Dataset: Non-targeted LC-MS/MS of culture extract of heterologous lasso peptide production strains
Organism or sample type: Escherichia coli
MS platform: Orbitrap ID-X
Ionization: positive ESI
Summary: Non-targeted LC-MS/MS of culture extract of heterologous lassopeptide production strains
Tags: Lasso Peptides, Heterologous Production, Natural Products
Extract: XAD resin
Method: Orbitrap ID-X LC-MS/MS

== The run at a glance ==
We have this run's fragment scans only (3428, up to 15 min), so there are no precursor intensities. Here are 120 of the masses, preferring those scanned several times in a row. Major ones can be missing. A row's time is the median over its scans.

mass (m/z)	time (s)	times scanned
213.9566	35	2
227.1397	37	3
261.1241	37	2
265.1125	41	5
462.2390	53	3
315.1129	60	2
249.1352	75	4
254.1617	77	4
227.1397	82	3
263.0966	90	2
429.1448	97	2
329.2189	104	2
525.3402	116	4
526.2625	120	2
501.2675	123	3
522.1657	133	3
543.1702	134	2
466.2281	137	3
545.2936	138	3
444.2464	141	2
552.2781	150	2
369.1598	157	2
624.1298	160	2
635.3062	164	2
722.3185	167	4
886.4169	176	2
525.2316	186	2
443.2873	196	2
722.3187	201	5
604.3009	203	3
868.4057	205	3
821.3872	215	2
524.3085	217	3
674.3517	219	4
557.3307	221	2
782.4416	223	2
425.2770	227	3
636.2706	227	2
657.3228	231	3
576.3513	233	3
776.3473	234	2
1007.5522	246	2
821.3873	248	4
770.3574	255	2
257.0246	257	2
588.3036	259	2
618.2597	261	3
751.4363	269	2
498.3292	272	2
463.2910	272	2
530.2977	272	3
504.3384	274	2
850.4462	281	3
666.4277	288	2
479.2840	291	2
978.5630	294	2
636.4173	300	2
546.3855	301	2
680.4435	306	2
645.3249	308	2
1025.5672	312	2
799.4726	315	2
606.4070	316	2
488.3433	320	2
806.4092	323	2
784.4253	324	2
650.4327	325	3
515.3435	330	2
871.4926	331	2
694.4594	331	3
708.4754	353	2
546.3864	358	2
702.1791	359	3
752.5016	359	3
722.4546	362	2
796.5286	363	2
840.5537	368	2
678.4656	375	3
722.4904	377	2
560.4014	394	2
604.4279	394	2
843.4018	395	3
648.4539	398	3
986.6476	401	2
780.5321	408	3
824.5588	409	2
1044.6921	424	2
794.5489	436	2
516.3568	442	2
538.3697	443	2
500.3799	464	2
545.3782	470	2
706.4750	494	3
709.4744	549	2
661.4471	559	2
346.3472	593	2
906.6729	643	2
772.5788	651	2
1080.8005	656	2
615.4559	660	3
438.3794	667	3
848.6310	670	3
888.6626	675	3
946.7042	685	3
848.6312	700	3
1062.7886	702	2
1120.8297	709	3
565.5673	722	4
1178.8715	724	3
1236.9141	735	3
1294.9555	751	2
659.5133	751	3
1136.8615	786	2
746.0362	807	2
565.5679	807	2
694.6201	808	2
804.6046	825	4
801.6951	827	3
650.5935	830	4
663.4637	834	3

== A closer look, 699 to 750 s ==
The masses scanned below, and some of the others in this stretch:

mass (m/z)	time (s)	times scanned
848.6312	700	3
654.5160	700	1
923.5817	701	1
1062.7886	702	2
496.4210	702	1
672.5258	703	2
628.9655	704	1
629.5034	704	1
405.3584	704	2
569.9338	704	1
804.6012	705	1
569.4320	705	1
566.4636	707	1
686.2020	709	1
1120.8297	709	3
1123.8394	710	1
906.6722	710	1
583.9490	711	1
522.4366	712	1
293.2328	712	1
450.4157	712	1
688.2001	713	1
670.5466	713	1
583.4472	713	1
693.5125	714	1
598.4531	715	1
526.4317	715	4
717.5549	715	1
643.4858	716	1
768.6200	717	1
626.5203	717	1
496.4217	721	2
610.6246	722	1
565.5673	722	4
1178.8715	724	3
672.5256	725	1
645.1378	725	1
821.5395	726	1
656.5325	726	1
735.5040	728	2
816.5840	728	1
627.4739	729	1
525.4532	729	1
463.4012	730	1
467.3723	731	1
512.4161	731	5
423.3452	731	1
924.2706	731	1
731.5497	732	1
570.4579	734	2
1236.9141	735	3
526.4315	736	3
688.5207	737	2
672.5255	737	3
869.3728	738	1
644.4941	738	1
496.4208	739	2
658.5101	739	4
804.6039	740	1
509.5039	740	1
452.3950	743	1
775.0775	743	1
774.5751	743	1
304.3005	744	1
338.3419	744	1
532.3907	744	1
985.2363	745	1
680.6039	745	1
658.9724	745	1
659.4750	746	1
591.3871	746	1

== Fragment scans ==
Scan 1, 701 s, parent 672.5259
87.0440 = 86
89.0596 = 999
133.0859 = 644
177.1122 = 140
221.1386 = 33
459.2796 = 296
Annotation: Ion C34H74NO11+, likely [M+NH4]+ of C34H70O11; structure open. Estimated probability 0.93. Class: Organooxygen compounds.
Structure candidates for C34H70O11 [M+NH4]+, most likely first: 0.28 CCCCCCCCCCCCCCOCCOCCOCCOCCOCCOCCOCCOCCOCCOCCO; 0.05 CCCCCCCCCCCCC(C)OCCOCCOCCOCCOCCOCCOCCOCCOCCOCCO (in silico); 0.67 something else
Peak formulas, by exact mass: 87.0440 C4H7O2+; 89.0596 C4H9O2+; 177.1122 C8H17O4+; 459.2796 C20H43O11+

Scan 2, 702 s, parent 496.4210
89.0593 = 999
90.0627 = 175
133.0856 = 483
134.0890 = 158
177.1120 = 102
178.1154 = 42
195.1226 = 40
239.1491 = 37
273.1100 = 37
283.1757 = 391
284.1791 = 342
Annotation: Tentative composition C26H58NO7+. Estimated probability 0.69.
Structure candidates for C26H54O7 [M+NH4]+, most likely first: 0.27 3,6,9,12,15,18-Hexaoxadotriacontan-1-ol, CCCCCCCCCCCCCCOCCOCCOCCOCCOCCOCCO; 0.06 CCCCCCCCCCCCC(C)OCCOCCOCCOCCOCCOCCO (in silico); 0.67 something else
Peak formulas, by exact mass: 283.1757 C12H27O7+

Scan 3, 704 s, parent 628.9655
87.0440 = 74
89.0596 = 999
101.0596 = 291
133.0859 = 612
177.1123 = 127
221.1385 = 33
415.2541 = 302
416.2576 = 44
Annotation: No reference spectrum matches. No confident formula. Small ions: 101.0596 C5H9O2+, 89.0596 C4H9O2+, 87.0440 C4H7O2+. Commonly read as 89.0596 (polyethylene glycol unit), though other structures fit.

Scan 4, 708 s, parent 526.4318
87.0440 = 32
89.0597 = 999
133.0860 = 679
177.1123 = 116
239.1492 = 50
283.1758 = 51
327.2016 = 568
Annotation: Ion C27H60NO8+, likely [M+NH4]+ of C27H56O8; structure open. Estimated probability 0.99. Class: Organooxygen compounds.
Structure candidates for C27H56O8 [M+NH4]+, most likely first: 0.19 CCCCCCCCCCCCCOCCOCCOCCOCCOCCOCCOCCO; 0.10 CCCCCCCCCCCC(C)OCCOCCOCCOCCOCCOCCOCCO (in silico); 0.71 something else
Peak formulas, by exact mass: 239.1492 C10H23O6+; 283.1758 C12H27O7+; 327.2016 C14H31O8+

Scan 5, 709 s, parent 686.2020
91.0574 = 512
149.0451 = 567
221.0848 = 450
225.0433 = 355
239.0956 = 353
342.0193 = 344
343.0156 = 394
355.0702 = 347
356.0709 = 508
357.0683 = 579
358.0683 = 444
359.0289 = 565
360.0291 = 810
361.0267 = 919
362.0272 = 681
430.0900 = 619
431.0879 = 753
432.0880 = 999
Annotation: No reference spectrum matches. No confident formula.

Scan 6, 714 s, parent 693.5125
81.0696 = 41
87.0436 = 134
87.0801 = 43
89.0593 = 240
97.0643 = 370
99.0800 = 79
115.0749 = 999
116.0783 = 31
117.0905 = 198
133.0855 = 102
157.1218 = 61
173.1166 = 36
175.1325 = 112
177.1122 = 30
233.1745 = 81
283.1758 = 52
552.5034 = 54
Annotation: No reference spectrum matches. No confident formula. Small ions: 89.0593 C4H9O2+, 87.0436 C4H7O2+. Commonly read as 89.0593 (polyethylene glycol unit), though other structures fit.

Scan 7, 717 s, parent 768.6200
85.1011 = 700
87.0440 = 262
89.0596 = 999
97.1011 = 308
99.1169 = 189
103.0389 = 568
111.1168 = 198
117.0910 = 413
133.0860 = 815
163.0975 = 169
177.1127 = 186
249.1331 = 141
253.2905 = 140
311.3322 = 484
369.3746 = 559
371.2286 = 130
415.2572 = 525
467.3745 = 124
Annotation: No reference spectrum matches. No confident formula. Small ions: 117.0910 C6H13O2+, 111.1168 C8H15+, 103.0389 C4H7O3+, 99.1169 C7H15+, 97.1011 C7H13+, 89.0596 C4H9O2+, 87.0440 C4H7O2+, 85.1011 C6H13+. Commonly read as 89.0596 (polyethylene glycol unit), though other structures fit.

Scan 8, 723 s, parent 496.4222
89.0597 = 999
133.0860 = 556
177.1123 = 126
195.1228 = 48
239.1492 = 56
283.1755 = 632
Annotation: Ion C26H58NO7+, likely [M+NH4]+ of C26H54O7; structure open. Estimated probability 0.92. Class: Organooxygen compounds.
Peak formulas, by exact mass: 195.1228 C8H19O5+; 239.1492 C10H23O6+; 283.1755 C12H27O7+

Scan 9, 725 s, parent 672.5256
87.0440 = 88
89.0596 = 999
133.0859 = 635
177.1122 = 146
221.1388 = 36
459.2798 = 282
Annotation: Ion C34H74NO11+, likely [M+NH4]+ of C34H70O11; structure open. Estimated probability 0.93. Class: Organooxygen compounds.
Structure candidates for C34H70O11 [M+NH4]+, most likely first: 0.28 CCCCCCCCCCCCCCOCCOCCOCCOCCOCCOCCOCCOCCOCCOCCO; 0.05 CCCCCCCCCCCCC(C)OCCOCCOCCOCCOCCOCCOCCOCCOCCOCCO (in silico); 0.67 something else
Peak formulas, by exact mass: 87.0440 C4H7O2+; 89.0596 C4H9O2+; 177.1122 C8H17O4+; 459.2798 C20H43O11+

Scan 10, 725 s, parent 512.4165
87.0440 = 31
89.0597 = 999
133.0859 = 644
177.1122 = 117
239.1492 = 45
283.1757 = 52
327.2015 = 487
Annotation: Ion C26H58NO8+, likely [M+NH4]+ of C26H54O8; structure open. Estimated probability 0.96. Class: Organooxygen compounds.
Peak formulas, by exact mass: 89.0597 C4H9O2+; 177.1122 C8H17O4+; 239.1492 C10H23O6+; 283.1757 C12H27O7+; 327.2015 C14H31O8+

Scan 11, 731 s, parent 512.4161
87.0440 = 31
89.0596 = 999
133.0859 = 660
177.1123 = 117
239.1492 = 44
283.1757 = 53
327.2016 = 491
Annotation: Ion C26H58NO8+, likely [M+NH4]+ of C26H54O8; structure open. Estimated probability 0.96. Class: Organooxygen compounds.
Peak formulas, by exact mass: 89.0596 C4H9O2+; 177.1123 C8H17O4+; 239.1492 C10H23O6+; 283.1757 C12H27O7+; 327.2016 C14H31O8+

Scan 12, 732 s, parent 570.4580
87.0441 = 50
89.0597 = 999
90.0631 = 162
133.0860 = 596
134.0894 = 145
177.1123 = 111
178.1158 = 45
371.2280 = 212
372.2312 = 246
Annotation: Ion C29H64NO9+, likely [M+NH4]+ of C29H60O9; structure open. Estimated probability 0.96. Class: Organooxygen compounds.
Structure candidates for C29H60O9 [M+NH4]+, most likely first: 0.26 CCCCCCCCCCCC(C)OCCOCCOCCOCCOCCOCCOCCOCCO; 0.14 CCCCCCCCCCCCCOCCOCCOCCOCCOCCOCCOCCOCCO; 0.04 CCCCCCCCCCC(CC)OCCOCCOCCOCCOCCOCCOCCOCCO (in silico); 0.03 CCCCCCC(CCCCCC)OCCOCCOCCOCCOCCOCCOCCOCCO (in silico); 0.53 something else
Peak formulas, by exact mass: 87.0441 C4H7O2+; 89.0597 C4H9O2+; 177.1123 C8H17O4+; 371.2280 C16H35O9+

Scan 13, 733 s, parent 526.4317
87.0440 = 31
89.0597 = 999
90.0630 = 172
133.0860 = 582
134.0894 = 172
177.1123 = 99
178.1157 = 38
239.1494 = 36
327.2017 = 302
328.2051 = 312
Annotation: Ion C27H60NO8+, likely [M+NH4]+ of C27H56O8; structure open. Estimated probability 0.92. Class: Organooxygen compounds.
Structure candidates for C27H56O8 [M+NH4]+, most likely first: 0.18 CCCCCCCCCCCCCOCCOCCOCCOCCOCCOCCOCCO; 0.06 CCCCCCCCCCCC(C)OCCOCCOCCOCCOCCOCCOCCO (in silico); 0.76 something else
Peak formulas, by exact mass: 327.2017 C14H31O8+

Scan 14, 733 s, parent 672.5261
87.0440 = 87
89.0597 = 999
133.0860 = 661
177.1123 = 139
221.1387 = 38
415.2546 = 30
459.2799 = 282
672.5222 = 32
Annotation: Ion C34H74NO11+, likely [M+NH4]+ of C34H70O11; structure open. Estimated probability 0.93. Class: Organooxygen compounds.
Structure candidates for C34H70O11 [M+NH4]+, most likely first: 0.28 CCCCCCCCCCCCCCOCCOCCOCCOCCOCCOCCOCCOCCOCCOCCO; 0.05 CCCCCCCCCCCCC(C)OCCOCCOCCOCCOCCOCCOCCOCCOCCOCCO (in silico); 0.67 something else
Peak formulas, by exact mass: 87.0440 C4H7O2+; 89.0597 C4H9O2+; 177.1123 C8H17O4+; 459.2799 C20H43O11+; 672.5222 C34H74NO11+ precursor

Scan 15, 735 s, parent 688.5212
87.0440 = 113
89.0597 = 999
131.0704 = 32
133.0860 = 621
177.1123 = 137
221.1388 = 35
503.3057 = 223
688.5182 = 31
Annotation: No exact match. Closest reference: Polidocanol, CCCCCCCCCCCCOCCOCCOCCOCCOCCOCCOCCOCCOCCO ([M+NH4]+ 600.4681), shifted by +88.0524 (+C4H8O2). (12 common, 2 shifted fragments) That gives C34H70O12 ([M+NH4]+). The scaffold is a hypothesis.
Peak formulas, by exact mass: 87.0440 C4H7O2+; 89.0597 C4H9O2+; 131.0704 C6H11O3+; 177.1123 C8H17O4+; 221.1388 C10H21O5+; 503.3057 C22H47O12+; 688.5182 C34H74NO12+ precursor

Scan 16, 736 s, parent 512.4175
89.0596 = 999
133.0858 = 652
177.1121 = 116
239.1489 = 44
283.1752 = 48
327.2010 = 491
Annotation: Ion C26H58NO8+, likely [M+NH4]+ of C26H54O8; structure open. Estimated probability 0.96. Class: Organooxygen compounds.
Peak formulas, by exact mass: 89.0596 C4H9O2+; 177.1121 C8H17O4+; 239.1489 C10H23O6+; 283.1752 C12H27O7+; 327.2010 C14H31O8+

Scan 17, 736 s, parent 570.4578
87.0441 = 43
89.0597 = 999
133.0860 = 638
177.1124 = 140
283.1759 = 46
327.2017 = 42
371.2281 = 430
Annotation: Ion C29H64NO9+, likely [M+NH4]+ of C29H60O9; structure open. Estimated probability 0.96. Class: Organooxygen compounds.
Structure candidates for C29H60O9 [M+NH4]+, most likely first: 0.26 CCCCCCCCCCCC(C)OCCOCCOCCOCCOCCOCCOCCOCCO; 0.14 CCCCCCCCCCCCCOCCOCCOCCOCCOCCOCCOCCOCCO; 0.04 CCCCCCCCCCC(CC)OCCOCCOCCOCCOCCOCCOCCOCCO (in silico); 0.03 CCCCCCC(CCCCCC)OCCOCCOCCOCCOCCOCCOCCOCCO (in silico); 0.53 something else
Peak formulas, by exact mass: 87.0441 C4H7O2+; 89.0597 C4H9O2+; 177.1124 C8H17O4+; 283.1759 C12H27O7+; 327.2017 C14H31O8+; 371.2281 C16H35O9+

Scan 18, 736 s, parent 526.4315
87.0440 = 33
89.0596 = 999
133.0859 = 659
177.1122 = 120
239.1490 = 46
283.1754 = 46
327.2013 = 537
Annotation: Ion C27H60NO8+, likely [M+NH4]+ of C27H56O8; structure open. Estimated probability 0.99. Class: Organooxygen compounds.
Structure candidates for C27H56O8 [M+NH4]+, most likely first: 0.19 CCCCCCCCCCCCCOCCOCCOCCOCCOCCOCCOCCO; 0.10 CCCCCCCCCCCC(C)OCCOCCOCCOCCOCCOCCOCCO (in silico); 0.71 something else
Peak formulas, by exact mass: 239.1490 C10H23O6+; 283.1754 C12H27O7+; 327.2013 C14H31O8+

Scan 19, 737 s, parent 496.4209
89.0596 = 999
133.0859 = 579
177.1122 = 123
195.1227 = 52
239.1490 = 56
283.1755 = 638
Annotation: Ion C26H58NO7+, likely [M+NH4]+ of C26H54O7; structure open. Estimated probability 0.92. Class: Organooxygen compounds.
Peak formulas, by exact mass: 195.1227 C8H19O5+; 239.1490 C10H23O6+; 283.1755 C12H27O7+

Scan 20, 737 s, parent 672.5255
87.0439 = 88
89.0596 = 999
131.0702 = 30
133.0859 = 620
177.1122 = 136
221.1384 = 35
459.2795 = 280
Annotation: Ion C34H74NO11+, likely [M+NH4]+ of C34H70O11; structure open. Estimated probability 0.93. Class: Organooxygen compounds.
Structure candidates for C34H70O11 [M+NH4]+, most likely first: 0.28 CCCCCCCCCCCCCCOCCOCCOCCOCCOCCOCCOCCOCCOCCOCCO; 0.05 CCCCCCCCCCCCC(C)OCCOCCOCCOCCOCCOCCOCCOCCOCCOCCO (in silico); 0.67 something else
Peak formulas, by exact mass: 87.0439 C4H7O2+; 89.0596 C4H9O2+; 177.1122 C8H17O4+; 459.2795 C20H43O11+

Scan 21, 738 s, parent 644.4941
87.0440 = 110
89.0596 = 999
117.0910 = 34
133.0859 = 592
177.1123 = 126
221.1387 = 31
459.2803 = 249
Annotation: Ion C32H70NO11+, likely [M+NH4]+ of C32H66O11; structure open. Estimated probability 0.90. Class: Organooxygen compounds.
Structure candidates for C32H66O11 [M+NH4]+, most likely first: 0.37 CCCCCCCCCCCCOCCOCCOCCOCCOCCOCCOCCOCCOCCOCCO; 0.06 CC(C)CC(C)CC(CC(C)C)OCCOCCOCCOCCOCCOCCOCCOCCOCCOCCO; 0.04 CCCCCCCCCCC(C)OCCOCCOCCOCCOCCOCCOCCOCCOCCOCCO (in silico); 0.53 something else
Peak formulas, by exact mass: 87.0440 C4H7O2+; 89.0596 C4H9O2+; 177.1123 C8H17O4+; 459.2803 C20H43O11+

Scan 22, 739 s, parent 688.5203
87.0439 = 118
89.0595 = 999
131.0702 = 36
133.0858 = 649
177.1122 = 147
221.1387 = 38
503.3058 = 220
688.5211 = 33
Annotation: Level 3: related to the [M+NH4]+ ion of Polidocanol, CCCCCCCCCCCCOCCOCCOCCOCCOCCOCCOCCOCCOCCO, with +C4H8O2 (+88.0524 Da). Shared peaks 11, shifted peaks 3. Likely C34H70O12, observed as [M+NH4]+. The formula is firmer than the structure.
Peak formulas, by exact mass: 87.0439 C4H7O2+; 89.0595 C4H9O2+; 131.0702 C6H11O3+; 177.1122 C8H17O4+; 221.1387 C10H21O5+; 503.3058 C22H47O12+; 688.5211 C34H74NO12+ precursor

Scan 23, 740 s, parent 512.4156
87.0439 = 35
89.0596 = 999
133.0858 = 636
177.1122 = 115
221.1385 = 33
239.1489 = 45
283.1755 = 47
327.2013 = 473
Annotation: Ion C26H58NO8+, likely [M+NH4]+ of C26H54O8; structure open. Estimated probability 0.96. Class: Organooxygen compounds.
Peak formulas, by exact mass: 89.0596 C4H9O2+; 177.1122 C8H17O4+; 239.1489 C10H23O6+; 283.1755 C12H27O7+; 327.2013 C14H31O8+

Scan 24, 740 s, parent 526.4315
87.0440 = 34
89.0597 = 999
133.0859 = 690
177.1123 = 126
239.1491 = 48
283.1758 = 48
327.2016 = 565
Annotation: Ion C27H60NO8+, likely [M+NH4]+ of C27H56O8; structure open. Estimated probability 0.99.
Structure candidates for C27H56O8 [M+NH4]+, most likely first: 0.19 CCCCCCCCCCCCCOCCOCCOCCOCCOCCOCCOCCO; 0.10 CCCCCCCCCCCC(C)OCCOCCOCCOCCOCCOCCOCCO (in silico); 0.71 something else
Peak formulas, by exact mass: 239.1491 C10H23O6+; 283.1758 C12H27O7+; 327.2016 C14H31O8+

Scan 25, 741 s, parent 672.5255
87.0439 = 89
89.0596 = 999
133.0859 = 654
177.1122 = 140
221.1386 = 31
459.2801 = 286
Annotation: Ion C34H74NO11+, likely [M+NH4]+ of C34H70O11; structure open. Estimated probability 0.93. Class: Organooxygen compounds.
Structure candidates for C34H70O11 [M+NH4]+, most likely first: 0.28 CCCCCCCCCCCCCCOCCOCCOCCOCCOCCOCCOCCOCCOCCOCCO; 0.05 CCCCCCCCCCCCC(C)OCCOCCOCCOCCOCCOCCOCCOCCOCCOCCO (in silico); 0.67 something else
Peak formulas, by exact mass: 87.0439 C4H7O2+; 89.0596 C4H9O2+; 177.1122 C8H17O4+; 459.2801 C20H43O11+

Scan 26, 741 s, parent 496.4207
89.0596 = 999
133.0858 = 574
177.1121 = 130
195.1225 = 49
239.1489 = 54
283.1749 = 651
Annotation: Ion C26H58NO7+, likely [M+NH4]+ of C26H54O7; structure open. Estimated probability 0.92.
Peak formulas, by exact mass: 195.1225 C8H19O5+; 239.1489 C10H23O6+; 283.1749 C12H27O7+

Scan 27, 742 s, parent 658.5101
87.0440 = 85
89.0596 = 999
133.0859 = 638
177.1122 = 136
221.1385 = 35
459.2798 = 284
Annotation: Ion C33H72NO11+, likely [M+NH4]+ of C33H68O11; structure open. Estimated probability 0.78. Class: Organooxygen compounds.
Structure candidates for C33H68O11 [M+NH4]+, most likely first: 0.23 C13-Alcohol-10-ethoxylate, CCCCCCCCCCCCCOCCOCCOCCOCCOCCOCCOCCOCCOCCOCCO; 0.20 CCCCCCCCCCCC(C)OCCOCCOCCOCCOCCOCCOCCOCCOCCOCCO; 0.05 CC(C)CCCCCCCCCCOCCOCCOCCOCCOCCOCCOCCOCCOCCOCCO; 0.52 something else
Peak formulas, by exact mass: 87.0440 C4H7O2+; 89.0596 C4H9O2+; 177.1122 C8H17O4+; 459.2798 C20H43O11+

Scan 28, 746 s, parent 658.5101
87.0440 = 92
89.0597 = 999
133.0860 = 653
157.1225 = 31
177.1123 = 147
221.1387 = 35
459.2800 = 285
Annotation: Ion C33H72NO11+, likely [M+NH4]+ of C33H68O11; structure open. Estimated probability 0.78. Class: Organooxygen compounds.
Structure candidates for C33H68O11 [M+NH4]+, most likely first: 0.23 C13-Alcohol-10-ethoxylate, CCCCCCCCCCCCCOCCOCCOCCOCCOCCOCCOCCOCCOCCOCCO; 0.20 CCCCCCCCCCCC(C)OCCOCCOCCOCCOCCOCCOCCOCCOCCOCCO; 0.05 CC(C)CCCCCCCCCCOCCOCCOCCOCCOCCOCCOCCOCCOCCOCCO; 0.52 something else
Peak formulas, by exact mass: 87.0440 C4H7O2+; 89.0597 C4H9O2+; 177.1123 C8H17O4+; 459.2800 C20H43O11+

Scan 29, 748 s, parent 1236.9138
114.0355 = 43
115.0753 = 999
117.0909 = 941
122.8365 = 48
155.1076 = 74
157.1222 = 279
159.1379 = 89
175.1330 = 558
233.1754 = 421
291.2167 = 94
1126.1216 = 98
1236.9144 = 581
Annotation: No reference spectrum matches. No confident formula. Small ions: 159.1379 C9H19O2+, 157.1222 C9H17O2+, 117.0909 C6H13O2+, 115.0753 C6H11O2+.

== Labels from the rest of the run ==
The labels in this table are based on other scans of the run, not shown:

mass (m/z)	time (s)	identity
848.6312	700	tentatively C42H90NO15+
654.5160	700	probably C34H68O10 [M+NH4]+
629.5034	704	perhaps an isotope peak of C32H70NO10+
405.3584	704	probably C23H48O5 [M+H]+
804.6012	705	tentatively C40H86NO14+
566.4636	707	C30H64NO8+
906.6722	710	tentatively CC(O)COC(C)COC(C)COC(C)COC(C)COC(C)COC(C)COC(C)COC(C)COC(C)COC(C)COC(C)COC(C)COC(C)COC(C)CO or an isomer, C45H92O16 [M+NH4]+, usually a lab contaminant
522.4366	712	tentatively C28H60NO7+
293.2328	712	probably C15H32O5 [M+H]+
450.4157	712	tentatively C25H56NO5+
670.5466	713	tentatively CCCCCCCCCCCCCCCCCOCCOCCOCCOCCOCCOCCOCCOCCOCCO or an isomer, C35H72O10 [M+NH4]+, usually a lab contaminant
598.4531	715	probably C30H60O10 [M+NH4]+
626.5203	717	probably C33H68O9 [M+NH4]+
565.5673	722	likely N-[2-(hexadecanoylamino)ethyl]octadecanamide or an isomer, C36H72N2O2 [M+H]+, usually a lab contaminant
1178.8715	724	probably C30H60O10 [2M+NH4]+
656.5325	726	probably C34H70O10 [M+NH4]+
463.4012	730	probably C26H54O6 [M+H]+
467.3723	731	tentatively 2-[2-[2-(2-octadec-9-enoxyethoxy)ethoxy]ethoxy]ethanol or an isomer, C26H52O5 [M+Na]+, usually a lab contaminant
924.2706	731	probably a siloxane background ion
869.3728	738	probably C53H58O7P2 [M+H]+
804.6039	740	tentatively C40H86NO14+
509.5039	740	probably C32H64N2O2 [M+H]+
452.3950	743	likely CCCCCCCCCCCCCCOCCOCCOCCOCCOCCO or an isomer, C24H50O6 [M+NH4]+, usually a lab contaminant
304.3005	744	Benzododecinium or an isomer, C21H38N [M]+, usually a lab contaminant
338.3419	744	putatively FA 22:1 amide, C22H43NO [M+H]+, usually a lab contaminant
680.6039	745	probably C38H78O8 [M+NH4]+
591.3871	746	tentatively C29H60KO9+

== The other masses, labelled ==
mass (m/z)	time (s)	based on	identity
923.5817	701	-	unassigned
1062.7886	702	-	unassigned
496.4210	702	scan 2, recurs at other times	tentatively C26H58NO7+ (perhaps background, or a peak's tail)
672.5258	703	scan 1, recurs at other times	probably C34H70O11 [M+NH4]+ (perhaps background, or a peak's tail)
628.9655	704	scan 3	unassigned
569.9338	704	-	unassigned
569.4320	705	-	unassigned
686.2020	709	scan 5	unassigned
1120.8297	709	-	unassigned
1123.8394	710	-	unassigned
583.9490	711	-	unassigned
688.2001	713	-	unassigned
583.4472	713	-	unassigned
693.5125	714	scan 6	unassigned
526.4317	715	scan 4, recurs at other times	probably C27H56O8 [M+NH4]+ (perhaps background, or a peak's tail)
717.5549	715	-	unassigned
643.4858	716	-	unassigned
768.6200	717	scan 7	unassigned
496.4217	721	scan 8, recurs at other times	probably C26H54O7 [M+NH4]+ (perhaps background, or a peak's tail)
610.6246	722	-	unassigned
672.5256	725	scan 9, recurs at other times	probably C34H70O11 [M+NH4]+ (perhaps background, or a peak's tail)
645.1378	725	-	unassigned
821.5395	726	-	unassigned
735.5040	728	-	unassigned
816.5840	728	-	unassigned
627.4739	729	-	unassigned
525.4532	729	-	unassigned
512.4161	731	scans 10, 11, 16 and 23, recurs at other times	probably C26H54O8 [M+NH4]+ (perhaps background, or a peak's tail)
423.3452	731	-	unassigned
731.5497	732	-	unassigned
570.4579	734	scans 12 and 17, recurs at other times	probably C29H60O9 [M+NH4]+ (perhaps background, or a peak's tail)
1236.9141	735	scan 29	unassigned
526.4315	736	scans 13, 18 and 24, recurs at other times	probably C27H56O8 [M+NH4]+ (perhaps background, or a peak's tail)
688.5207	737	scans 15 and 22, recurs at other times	probably C34H70O12 [M+NH4]+ (perhaps background, or a peak's tail)
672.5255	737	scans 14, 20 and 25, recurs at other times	probably C34H70O11 [M+NH4]+ (perhaps background, or a peak's tail)
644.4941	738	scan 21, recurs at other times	probably C32H66O11 [M+NH4]+ (perhaps background, or a peak's tail)
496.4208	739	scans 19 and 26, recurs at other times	probably C26H54O7 [M+NH4]+ (perhaps background, or a peak's tail)
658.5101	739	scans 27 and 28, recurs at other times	probably C33H68O11 [M+NH4]+ (perhaps background, or a peak's tail)
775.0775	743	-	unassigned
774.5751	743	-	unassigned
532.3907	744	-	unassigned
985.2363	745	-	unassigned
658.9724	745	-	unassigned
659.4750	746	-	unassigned